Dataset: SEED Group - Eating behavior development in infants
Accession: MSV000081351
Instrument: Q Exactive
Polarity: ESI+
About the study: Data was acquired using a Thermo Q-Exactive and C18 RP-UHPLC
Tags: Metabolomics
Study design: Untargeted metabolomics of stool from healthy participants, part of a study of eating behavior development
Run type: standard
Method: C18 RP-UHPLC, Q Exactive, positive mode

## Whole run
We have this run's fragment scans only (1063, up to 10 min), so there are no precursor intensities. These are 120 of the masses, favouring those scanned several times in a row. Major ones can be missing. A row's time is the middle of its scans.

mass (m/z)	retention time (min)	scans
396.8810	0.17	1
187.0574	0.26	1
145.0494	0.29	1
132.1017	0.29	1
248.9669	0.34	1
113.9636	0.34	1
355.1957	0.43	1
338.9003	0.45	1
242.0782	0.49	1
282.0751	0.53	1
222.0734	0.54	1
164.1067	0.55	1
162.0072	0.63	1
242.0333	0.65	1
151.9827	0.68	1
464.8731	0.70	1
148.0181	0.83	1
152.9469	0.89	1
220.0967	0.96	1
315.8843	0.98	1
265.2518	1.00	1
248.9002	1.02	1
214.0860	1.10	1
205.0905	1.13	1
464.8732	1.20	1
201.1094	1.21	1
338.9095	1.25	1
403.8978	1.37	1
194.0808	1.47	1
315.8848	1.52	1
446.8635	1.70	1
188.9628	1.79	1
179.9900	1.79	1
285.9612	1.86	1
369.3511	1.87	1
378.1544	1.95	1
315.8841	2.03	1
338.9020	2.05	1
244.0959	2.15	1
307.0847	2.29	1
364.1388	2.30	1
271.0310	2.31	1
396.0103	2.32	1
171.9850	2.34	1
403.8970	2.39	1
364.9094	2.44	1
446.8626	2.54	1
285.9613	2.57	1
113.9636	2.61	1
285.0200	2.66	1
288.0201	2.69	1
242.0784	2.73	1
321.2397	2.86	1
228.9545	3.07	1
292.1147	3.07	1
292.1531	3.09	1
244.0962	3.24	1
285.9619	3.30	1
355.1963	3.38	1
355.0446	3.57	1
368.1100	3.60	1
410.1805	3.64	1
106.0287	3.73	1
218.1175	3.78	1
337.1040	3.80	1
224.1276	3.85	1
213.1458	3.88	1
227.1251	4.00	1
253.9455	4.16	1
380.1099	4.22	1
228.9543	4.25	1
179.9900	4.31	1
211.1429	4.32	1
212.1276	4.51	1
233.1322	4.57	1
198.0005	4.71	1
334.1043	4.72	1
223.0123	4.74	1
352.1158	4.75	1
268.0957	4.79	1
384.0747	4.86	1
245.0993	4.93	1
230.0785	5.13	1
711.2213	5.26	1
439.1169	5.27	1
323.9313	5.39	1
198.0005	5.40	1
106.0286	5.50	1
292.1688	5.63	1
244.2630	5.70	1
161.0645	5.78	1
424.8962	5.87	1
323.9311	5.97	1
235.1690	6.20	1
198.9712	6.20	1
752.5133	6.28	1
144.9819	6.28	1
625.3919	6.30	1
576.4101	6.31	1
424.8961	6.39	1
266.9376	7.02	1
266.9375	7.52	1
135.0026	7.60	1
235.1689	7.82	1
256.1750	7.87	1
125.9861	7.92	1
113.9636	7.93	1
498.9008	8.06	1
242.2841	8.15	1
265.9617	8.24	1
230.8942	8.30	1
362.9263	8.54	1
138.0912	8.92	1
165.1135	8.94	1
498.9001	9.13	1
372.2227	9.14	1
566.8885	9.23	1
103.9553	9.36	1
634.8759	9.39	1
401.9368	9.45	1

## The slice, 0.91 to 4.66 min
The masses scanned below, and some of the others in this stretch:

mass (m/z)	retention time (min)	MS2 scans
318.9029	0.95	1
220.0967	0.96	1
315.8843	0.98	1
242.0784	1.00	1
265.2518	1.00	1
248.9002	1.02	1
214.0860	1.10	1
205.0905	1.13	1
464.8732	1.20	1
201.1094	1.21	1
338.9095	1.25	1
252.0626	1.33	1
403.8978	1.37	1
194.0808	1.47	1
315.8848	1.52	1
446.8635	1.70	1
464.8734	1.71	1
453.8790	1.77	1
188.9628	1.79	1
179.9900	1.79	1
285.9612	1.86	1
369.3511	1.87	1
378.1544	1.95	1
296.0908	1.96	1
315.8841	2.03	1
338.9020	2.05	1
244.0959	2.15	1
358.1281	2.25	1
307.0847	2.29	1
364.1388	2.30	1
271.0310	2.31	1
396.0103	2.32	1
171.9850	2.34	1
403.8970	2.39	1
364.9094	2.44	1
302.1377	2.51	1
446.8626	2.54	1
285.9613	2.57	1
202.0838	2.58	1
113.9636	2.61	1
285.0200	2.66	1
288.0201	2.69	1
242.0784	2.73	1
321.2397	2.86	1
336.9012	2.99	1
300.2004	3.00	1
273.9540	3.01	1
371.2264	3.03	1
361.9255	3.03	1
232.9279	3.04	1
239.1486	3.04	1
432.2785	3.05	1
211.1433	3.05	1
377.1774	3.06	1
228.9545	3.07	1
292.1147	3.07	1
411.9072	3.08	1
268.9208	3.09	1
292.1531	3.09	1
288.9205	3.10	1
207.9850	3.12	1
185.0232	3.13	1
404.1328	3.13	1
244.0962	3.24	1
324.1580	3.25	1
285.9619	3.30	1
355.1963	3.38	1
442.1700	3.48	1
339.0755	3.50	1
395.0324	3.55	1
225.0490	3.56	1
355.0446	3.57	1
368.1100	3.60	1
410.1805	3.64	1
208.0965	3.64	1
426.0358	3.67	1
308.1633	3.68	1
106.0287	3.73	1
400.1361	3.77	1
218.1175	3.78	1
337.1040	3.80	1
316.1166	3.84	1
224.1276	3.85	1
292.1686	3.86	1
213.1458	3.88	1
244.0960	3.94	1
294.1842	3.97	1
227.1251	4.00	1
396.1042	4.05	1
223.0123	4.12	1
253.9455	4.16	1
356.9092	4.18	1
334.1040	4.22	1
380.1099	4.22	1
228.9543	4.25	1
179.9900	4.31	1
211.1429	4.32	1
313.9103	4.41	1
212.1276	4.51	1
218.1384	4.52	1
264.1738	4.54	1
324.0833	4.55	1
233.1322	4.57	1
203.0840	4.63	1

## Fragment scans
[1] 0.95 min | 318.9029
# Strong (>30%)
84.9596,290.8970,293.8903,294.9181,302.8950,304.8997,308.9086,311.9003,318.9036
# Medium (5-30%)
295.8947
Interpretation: Reads as inorganic or metal-containing ion. Estimated probability 0.80.

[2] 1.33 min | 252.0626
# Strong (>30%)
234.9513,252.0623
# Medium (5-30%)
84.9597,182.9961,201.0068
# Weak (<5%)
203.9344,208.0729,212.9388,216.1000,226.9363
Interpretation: Ion formula probably C13H11NNaO3+. This ion alone may not settle the call. Much of the strong signal is not assigned to this ion.

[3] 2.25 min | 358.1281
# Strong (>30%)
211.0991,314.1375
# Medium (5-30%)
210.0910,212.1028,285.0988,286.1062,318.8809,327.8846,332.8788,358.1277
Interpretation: Candidate ion formulas, none certain: C19H20NO6+ 0.89. The first would be C19H19NO6 as [M+H]+. If C19H20NO6+: assigned ions: 314.1375 C18H20NO4+, 286.1062 C16H16NO4+, 210.0910 C14H12NO+. Neutral losses: CO2 to 314.1375.

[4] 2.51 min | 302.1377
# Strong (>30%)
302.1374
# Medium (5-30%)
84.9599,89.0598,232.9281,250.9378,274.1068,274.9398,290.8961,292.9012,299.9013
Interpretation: Ion formula probably C17H20NO4+.

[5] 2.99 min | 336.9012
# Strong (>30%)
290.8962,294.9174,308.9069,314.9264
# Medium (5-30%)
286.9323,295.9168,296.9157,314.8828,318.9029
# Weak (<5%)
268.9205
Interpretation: Reads as inorganic or metal-containing ion. Estimated probability 0.80.

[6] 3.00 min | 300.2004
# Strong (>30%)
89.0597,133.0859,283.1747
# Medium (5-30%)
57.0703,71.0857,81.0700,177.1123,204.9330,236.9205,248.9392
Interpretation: Ion formula probably C12H30NO7+. Estimated probability 0.68.
Fragment ions: m/z 57.0703 C4H9+ | m/z 71.0857 C5H11+ | m/z 81.0700 C6H9+ | m/z 89.0597 C4H9O2+ | m/z 133.0859 C6H13O3+ | m/z 283.1747 C12H27O7+ (NH3 lost)

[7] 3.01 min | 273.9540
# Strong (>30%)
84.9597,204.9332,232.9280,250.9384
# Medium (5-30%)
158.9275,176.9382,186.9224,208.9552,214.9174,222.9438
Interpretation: Reads as inorganic or metal-containing ion. Estimated probability 0.80.

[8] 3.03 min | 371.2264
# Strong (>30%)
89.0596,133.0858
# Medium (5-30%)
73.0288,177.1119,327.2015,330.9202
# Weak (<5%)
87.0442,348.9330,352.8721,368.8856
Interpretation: Likely Octaethylene glycol, OCCOCCOCCOCCOCCOCCOCCOCCO (C16H34O9, [M+H]+). Estimated probability 0.89. Likely class: Organooxygen compounds.
Structure candidates for C16H34O9 [M+H]+, most likely first: Octaethylene glycol, OCCOCCOCCOCCOCCOCCOCCOCCO, p=0.89 | something else, p=0.11
Fragment ions: m/z 73.0288 C3H5O2+ | m/z 89.0596 C4H9O2+ from *CCOCCO | m/z 133.0858 C6H13O3+ from *CCOCCOCCO | m/z 177.1119 C8H17O4+ from *CCOCCOCCOCCO | m/z 327.2015 C14H31O8+ (C2H4O lost)

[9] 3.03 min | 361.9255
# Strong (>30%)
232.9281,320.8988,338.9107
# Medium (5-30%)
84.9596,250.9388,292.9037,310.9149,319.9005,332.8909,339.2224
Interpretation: Reads as inorganic or metal-containing ion. Estimated probability 0.80.

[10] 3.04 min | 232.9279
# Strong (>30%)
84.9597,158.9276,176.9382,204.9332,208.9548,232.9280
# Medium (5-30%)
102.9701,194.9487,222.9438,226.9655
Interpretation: Reads as inorganic or metal-containing ion. Estimated probability 0.80.

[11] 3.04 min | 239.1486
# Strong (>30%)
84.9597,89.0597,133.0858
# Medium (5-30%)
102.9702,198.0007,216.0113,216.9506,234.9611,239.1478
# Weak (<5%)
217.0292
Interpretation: Likely pentaethylene glycol, OCCOCCOCCOCCOCCO (C10H22O6, [M+H]+). Estimated probability 0.86. Likely class: Organooxygen compounds.
Structure candidates for C10H22O6 [M+H]+, most likely first: pentaethylene glycol, OCCOCCOCCOCCOCCO, p=0.86 | something else, p=0.14
Fragment ions: m/z 89.0597 C4H9O2+ from *CCOCCO | m/z 133.0858 C6H13O3+ from *CCOCCOCCO | m/z 239.1478 C10H23O6+ precursor

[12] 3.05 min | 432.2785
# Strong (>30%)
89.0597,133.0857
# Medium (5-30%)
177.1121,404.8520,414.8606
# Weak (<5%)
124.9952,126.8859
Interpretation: Likely Nonaethylene glycol, OCCOCCOCCOCCOCCOCCOCCOCCOCCO (C18H38O10, [M+NH4]+). Estimated probability 0.86. Likely class: Organooxygen compounds.
Structure candidates for C18H38O10 [M+NH4]+, most likely first: Nonaethylene glycol, OCCOCCOCCOCCOCCOCCOCCOCCOCCO, p=0.86 | something else, p=0.14
Fragment ions: m/z 89.0597 C4H9O2+ from *CCOCCO | m/z 133.0857 C6H13O3+ from *CCOCCOCCO | m/z 177.1121 C8H17O4+ from *CCOCCOCCOCCO

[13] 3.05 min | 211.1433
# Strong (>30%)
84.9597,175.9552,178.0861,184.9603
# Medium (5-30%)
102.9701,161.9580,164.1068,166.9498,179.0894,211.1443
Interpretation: Ion formula probably C11H19N2O2+. This spectrum alone may not be enough to confirm it. Much of the strong signal is not assigned to this ion.

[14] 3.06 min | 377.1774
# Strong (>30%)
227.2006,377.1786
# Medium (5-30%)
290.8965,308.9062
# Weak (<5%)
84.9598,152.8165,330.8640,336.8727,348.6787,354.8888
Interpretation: Ion formula probably C15H30NaO9+. This ion alone may not settle the call. Estimated probability 0.83.

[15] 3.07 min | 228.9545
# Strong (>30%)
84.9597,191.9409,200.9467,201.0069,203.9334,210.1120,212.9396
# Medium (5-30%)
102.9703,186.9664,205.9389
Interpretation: Reads as inorganic or metal-containing ion. Estimated probability 0.80.

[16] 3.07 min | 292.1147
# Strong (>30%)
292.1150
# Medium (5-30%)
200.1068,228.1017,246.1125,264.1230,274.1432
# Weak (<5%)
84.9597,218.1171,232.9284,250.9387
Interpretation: Ion formula probably C10H18N3O7+. May be an in-source fragment.

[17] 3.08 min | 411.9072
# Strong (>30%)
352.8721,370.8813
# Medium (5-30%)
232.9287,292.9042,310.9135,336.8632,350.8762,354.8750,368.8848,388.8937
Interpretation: Reads as inorganic or metal-containing ion. Estimated probability 0.80.

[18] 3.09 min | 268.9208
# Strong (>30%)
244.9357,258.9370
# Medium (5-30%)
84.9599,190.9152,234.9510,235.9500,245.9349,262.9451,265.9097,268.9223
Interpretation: Reads as inorganic or metal-containing ion. Estimated probability 0.80.

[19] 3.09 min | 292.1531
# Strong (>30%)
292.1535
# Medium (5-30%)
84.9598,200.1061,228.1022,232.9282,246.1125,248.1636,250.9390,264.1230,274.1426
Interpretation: Ion formula probably C14H23NNaO4+. This ion alone may not settle the call.

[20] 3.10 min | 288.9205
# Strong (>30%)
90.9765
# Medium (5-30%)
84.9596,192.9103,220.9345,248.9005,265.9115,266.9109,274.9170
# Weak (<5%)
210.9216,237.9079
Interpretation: Reads as inorganic or metal-containing ion. Estimated probability 0.80.

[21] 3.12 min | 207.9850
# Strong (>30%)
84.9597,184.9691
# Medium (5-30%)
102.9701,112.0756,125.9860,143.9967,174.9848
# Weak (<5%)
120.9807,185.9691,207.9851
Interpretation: Reads as inorganic or metal-containing ion. Estimated probability 0.80.

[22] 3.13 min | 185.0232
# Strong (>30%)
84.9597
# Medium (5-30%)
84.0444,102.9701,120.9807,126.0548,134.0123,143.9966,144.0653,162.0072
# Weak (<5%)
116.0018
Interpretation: Reads as calcium adduct ion (CaC5H9N2O3+). Estimated probability 0.68.

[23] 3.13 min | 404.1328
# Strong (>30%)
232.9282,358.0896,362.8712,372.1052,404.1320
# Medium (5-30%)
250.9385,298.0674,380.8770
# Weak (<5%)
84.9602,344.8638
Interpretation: Ion formula probably C18H23NNaO8+. This ion alone may not settle the call.

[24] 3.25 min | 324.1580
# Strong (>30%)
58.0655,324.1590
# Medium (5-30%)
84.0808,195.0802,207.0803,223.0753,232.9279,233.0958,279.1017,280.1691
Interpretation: Ion formula probably C20H22NO3+. Estimated probability 0.68.
Fragment ions: m/z 58.0655 C3H8N+ | m/z 84.0808 C5H10N+ | m/z 195.0802 C14H11O+ | m/z 207.0803 C15H11O+ | m/z 223.0753 C15H11O2+ | m/z 233.0958 C17H13O+ (C3H9NO2 lost) | m/z 279.1017 C18H15O3+ (C2H7N lost) | m/z 280.1691 C19H22NO+ (CO2 lost) | m/z 324.1590 C20H22NO3+ precursor

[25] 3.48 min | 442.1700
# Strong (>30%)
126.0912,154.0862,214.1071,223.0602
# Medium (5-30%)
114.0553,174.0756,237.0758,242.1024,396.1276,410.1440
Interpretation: Precursor ion composition C20H28NO10+; no structure assigned.
Fragment ions: m/z 114.0553 C5H8NO2+ | m/z 126.0912 C7H12NO+ | m/z 154.0862 C8H12NO2+ | m/z 174.0756 C7H12NO4+ | m/z 214.1071 C10H16NO4+ | m/z 223.0602 C11H11O5+ | m/z 237.0758 C12H13O5+ | m/z 242.1024 C11H16NO5+ | m/z 396.1276 C18H22NO9+ (C2H6O lost) | m/z 410.1440 C19H24NO9+ (CH4O lost)

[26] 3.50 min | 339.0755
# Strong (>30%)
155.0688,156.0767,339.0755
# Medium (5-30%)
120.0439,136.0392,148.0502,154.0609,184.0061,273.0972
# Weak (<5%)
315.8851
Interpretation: C13H15N4O5S+; most likely C13H14N4O5S as [M+H]+. No structure assigned. Estimated probability 0.99. Likely class: Benzene and substituted derivatives.
Structure candidates for C13H14N4O5S [M+H]+, most likely first: COc1cc(NS(=O)(=O)c2ccc(NC=O)cc2)nc(OC)n1, p=0.49 | COc1cc(OC)nc(NS(=O)(=O)c2ccc(NC=O)cc2)n1 (in silico), p=0.06 | something else, p=0.45
Fragment ions: m/z 120.0439 C7H6NO+ | m/z 136.0392 C7H6NO2+ | m/z 148.0502 C7H6N3O+ | m/z 154.0609 C6H8N3O2+ | m/z 155.0688 C6H9N3O2+• | m/z 156.0767 C6H10N3O2+ | m/z 184.0061 C7H6NO3S+ | m/z 273.0972 C13H13N4O3+ (H2O2S lost) | m/z 339.0755 C13H15N4O5S+ precursor

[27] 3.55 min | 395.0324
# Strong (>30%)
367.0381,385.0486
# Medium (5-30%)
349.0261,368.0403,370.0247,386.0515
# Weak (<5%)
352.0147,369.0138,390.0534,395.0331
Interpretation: Neutral losses: CO to 367.0381, CH2O2 to 349.0261.

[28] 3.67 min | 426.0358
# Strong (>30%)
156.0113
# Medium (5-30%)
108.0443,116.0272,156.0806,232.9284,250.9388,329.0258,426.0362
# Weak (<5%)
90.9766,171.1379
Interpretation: C15H16N5O4S3+; most likely C15H15N5O4S3 as [M+H]+. No structure assigned. Estimated probability 0.96. Likely class: Benzene and substituted derivatives.
Structure candidates for C15H15N5O4S3 [M+H]+, most likely first: Cc1nnc(NS(=O)(=O)c2ccc(NS(=O)(=O)c3ccc(N)cc3)cc2)s1 (in silico), p=0.22 | something else, p=0.78
Fragment ions: m/z 108.0443 C6H6NO+ | m/z 116.0272 C3H6N3S+ | m/z 156.0113 C6H6NO2S+ | m/z 156.0806 C11H10N+ | m/z 329.0258 C10H11N5O4S2+• | m/z 426.0362 C15H16N5O4S3+ precursor

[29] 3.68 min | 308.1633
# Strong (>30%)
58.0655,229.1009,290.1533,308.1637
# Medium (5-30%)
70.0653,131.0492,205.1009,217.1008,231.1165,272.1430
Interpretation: C20H22NO2+; most likely C20H21NO2 as [M+H]+. No structure assigned. Estimated probability 0.98. Likely class: Dibenzocycloheptenes.
Fragment ions: m/z 58.0655 C3H8N+ | m/z 70.0653 C4H8N+ | m/z 131.0492 C9H7O+ | m/z 205.1009 C16H13+ | m/z 217.1008 C17H13+ (C3H9NO2 lost) | m/z 229.1009 C18H13+ | m/z 231.1165 C18H15+ (C2H7NO2 lost) | m/z 272.1430 C20H18N+ (2 H2O lost) | m/z 290.1533 C20H20NO+ (H2O lost) | m/z 308.1637 C20H22NO2+ precursor

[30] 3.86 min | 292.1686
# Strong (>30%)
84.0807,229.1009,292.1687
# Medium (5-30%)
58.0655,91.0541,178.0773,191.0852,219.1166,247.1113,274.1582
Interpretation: C20H22NO+; most likely C20H21NO as [M+H]+. No structure assigned. Estimated probability 0.92. Likely class: Dibenzocycloheptenes.
Structure candidates for C20H21NO [M+H]+, most likely first: CN(C)CCC=C1c2ccccc2C2OC2c2ccccc21, p=0.24 | CN(C)CCC=C1c2ccccc2CC(=O)c2ccccc21 (in silico), p=0.14 | something else, p=0.62
Fragment ions: m/z 58.0655 C3H8N+ | m/z 84.0807 C5H10N+ | m/z 91.0541 C7H7+ | m/z 178.0773 C14H10+• | m/z 191.0852 C15H11+ | m/z 219.1166 C17H15+ (C3H7NO lost) | m/z 229.1009 C18H13+ | m/z 247.1113 C18H15O+ (C2H7N lost) | m/z 274.1582 C20H20N+ (H2O lost) | m/z 292.1687 C20H22NO+ precursor

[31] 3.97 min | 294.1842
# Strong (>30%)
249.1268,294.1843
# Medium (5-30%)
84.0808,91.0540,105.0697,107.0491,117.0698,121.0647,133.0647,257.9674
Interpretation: C20H24NO+; most likely C20H23NO as [M+H]+. No structure assigned. Estimated probability 0.96. Likely class: Dibenzocycloheptenes.
Fragment ions: m/z 84.0808 C5H10N+ | m/z 91.0540 C7H7+ | m/z 105.0697 C8H9+ | m/z 107.0491 C7H7O+ | m/z 117.0698 C9H9+ | m/z 121.0647 C8H9O+ | m/z 133.0647 C9H9O+ | m/z 249.1268 C18H17O+ (C2H7N lost) | m/z 294.1843 C20H24NO+ precursor

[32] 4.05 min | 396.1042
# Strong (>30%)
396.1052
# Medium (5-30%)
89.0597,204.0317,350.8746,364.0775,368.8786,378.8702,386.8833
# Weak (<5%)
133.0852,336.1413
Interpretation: Neutral losses: CH4O to 364.0775. Small ions: 89.0597 C4H9O2+.

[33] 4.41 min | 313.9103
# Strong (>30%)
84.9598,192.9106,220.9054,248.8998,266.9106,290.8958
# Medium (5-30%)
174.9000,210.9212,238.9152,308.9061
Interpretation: Reads as inorganic or metal-containing ion. Estimated probability 0.80.

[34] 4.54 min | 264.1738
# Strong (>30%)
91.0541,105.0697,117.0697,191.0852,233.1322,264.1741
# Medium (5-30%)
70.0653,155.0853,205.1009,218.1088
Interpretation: Neutral formula C19H21N ([M+H]+); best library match Nortriptyline, SMILES CNCCC=C1c2ccccc2CCc2ccccc21. (Dibenzocycloheptenes).
Fragment ions: m/z 70.0653 C4H8N+ | m/z 91.0541 C7H7+ benzyl/tropylium | m/z 105.0697 C8H9+ | m/z 117.0697 C9H9+ | m/z 155.0853 C12H11+ | m/z 191.0852 C15H11+ (C4H11N lost) | m/z 205.1009 C16H13+ from *C=C1c2ccccc2CCc2ccccc21 | m/z 218.1088 C17H14+• | m/z 233.1322 C18H17+ (CH5N lost) | m/z 264.1741 C19H22N+ precursor

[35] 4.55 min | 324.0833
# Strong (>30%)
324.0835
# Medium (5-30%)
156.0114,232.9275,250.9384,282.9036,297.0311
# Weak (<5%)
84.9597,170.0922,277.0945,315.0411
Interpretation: No confident match or formula.

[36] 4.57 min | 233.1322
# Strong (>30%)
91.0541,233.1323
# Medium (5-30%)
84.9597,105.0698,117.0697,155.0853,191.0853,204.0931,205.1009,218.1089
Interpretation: Composition C18H17+; not identified further. Estimated probability 1.00.
Fragment ions: m/z 91.0541 C7H7+ | m/z 105.0698 C8H9+ | m/z 117.0697 C9H9+ | m/z 155.0853 C12H11+ (C6H6 lost) | m/z 191.0853 C15H11+ (C3H6 lost) | m/z 205.1009 C16H13+ (C2H4 lost) | m/z 218.1089 C17H14+• | m/z 233.1323 C18H17+ precursor

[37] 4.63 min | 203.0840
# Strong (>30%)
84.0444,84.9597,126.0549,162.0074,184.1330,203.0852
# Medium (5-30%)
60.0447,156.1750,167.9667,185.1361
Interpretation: Small ions: 126.0549 C6H8NO2+, 84.0444 C4H6NO+, 60.0447 C2H6NO+.

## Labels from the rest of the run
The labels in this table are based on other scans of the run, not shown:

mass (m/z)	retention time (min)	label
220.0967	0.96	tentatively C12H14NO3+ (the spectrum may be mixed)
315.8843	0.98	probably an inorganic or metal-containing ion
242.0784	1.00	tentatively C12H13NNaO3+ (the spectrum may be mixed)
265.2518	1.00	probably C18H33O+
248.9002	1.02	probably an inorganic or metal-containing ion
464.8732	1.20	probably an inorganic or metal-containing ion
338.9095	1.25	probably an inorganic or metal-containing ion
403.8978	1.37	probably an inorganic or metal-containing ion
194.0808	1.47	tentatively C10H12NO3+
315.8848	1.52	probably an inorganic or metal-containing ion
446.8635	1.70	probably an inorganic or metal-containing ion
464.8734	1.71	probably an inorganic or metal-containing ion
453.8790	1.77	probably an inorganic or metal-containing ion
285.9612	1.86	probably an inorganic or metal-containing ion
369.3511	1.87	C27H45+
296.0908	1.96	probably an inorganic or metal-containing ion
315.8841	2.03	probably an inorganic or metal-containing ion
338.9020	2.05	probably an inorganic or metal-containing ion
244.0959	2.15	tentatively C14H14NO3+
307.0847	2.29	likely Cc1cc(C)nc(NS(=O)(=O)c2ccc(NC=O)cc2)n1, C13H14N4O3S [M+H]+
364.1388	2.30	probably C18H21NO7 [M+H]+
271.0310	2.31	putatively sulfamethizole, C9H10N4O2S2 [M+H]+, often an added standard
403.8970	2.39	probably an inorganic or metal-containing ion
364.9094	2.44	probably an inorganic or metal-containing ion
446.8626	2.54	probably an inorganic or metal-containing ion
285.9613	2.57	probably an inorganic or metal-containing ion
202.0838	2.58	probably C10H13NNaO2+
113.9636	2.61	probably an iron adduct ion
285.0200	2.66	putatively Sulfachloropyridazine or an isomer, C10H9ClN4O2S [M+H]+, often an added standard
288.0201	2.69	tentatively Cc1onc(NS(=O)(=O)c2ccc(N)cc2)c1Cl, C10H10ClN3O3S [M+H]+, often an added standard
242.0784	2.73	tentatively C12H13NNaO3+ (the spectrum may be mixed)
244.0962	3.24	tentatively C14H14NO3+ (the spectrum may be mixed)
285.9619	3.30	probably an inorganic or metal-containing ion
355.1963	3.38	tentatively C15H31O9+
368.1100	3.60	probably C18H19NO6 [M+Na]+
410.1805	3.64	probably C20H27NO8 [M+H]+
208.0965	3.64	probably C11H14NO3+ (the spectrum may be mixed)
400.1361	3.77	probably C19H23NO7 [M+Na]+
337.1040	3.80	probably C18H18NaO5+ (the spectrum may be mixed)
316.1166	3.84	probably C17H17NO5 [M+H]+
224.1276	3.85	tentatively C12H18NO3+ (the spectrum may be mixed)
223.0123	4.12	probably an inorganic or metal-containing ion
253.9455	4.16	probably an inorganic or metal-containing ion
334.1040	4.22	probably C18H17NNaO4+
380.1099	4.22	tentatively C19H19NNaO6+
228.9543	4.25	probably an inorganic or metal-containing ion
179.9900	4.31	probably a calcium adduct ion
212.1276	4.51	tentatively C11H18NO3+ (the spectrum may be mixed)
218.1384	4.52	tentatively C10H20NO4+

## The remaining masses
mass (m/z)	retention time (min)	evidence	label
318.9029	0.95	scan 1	probably an inorganic or metal-containing ion
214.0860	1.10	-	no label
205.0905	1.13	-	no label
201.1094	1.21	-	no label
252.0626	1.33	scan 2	tentatively C13H11NNaO3+ (the spectrum may be mixed)
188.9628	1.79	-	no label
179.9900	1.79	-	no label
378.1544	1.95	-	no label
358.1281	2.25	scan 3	no label
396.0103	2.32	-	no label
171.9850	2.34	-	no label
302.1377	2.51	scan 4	tentatively C17H20NO4+
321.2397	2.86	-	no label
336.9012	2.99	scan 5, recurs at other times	probably an inorganic or metal-containing ion (perhaps background, or a peak's tail)
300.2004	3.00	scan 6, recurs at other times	tentatively C12H30NO7+ (perhaps background, or a peak's tail)
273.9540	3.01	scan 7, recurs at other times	probably an inorganic or metal-containing ion (perhaps background, or a peak's tail)
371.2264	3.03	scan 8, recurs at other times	likely Octaethylene glycol, C16H34O9 [M+H]+, usually a lab contaminant (perhaps background, or a peak's tail)
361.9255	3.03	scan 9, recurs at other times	probably an inorganic or metal-containing ion (perhaps background, or a peak's tail)
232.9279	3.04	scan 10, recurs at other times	probably an inorganic or metal-containing ion (perhaps background, or a peak's tail)
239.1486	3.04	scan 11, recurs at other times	likely pentaethylene glycol, C10H22O6 [M+H]+, usually a lab contaminant (perhaps background, or a peak's tail)
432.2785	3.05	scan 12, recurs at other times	likely Nonaethylene glycol, C18H38O10 [M+NH4]+, usually a lab contaminant (perhaps background, or a peak's tail)
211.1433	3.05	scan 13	tentatively C11H19N2O2+ (the spectrum may be mixed)
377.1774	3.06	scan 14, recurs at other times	tentatively C15H30NaO9+ (perhaps background, or a peak's tail)
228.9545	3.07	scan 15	probably an inorganic or metal-containing ion
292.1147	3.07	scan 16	tentatively C10H18N3O7+
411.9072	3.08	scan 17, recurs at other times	probably an inorganic or metal-containing ion (perhaps background, or a peak's tail)
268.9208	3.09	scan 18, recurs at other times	probably an inorganic or metal-containing ion (perhaps background, or a peak's tail)
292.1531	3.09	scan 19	tentatively C14H23NNaO4+
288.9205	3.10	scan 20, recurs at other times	probably an inorganic or metal-containing ion (perhaps background, or a peak's tail)
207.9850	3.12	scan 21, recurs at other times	probably an inorganic or metal-containing ion (perhaps background, or a peak's tail)
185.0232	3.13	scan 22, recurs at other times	probably a calcium adduct ion (perhaps background, or a peak's tail)
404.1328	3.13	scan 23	tentatively C18H23NNaO8+
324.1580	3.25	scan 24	tentatively C20H22NO3+
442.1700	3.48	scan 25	C20H28NO10+
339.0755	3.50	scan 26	probably C13H14N4O5S [M+H]+
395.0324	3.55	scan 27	no label
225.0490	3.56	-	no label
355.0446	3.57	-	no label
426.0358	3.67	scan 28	probably C15H15N5O4S3 [M+H]+
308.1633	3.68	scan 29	probably C20H21NO2 [M+H]+
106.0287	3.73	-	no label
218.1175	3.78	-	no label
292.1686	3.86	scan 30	probably C20H21NO [M+H]+
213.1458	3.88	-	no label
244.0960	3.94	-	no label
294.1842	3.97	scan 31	probably C20H23NO [M+H]+
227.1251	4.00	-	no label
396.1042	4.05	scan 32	no label
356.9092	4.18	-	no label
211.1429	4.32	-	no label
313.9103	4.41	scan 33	probably an inorganic or metal-containing ion
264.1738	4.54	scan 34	putatively Nortriptyline, C19H21N [M+H]+
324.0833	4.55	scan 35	no label
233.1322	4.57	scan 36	C18H17+
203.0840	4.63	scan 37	no label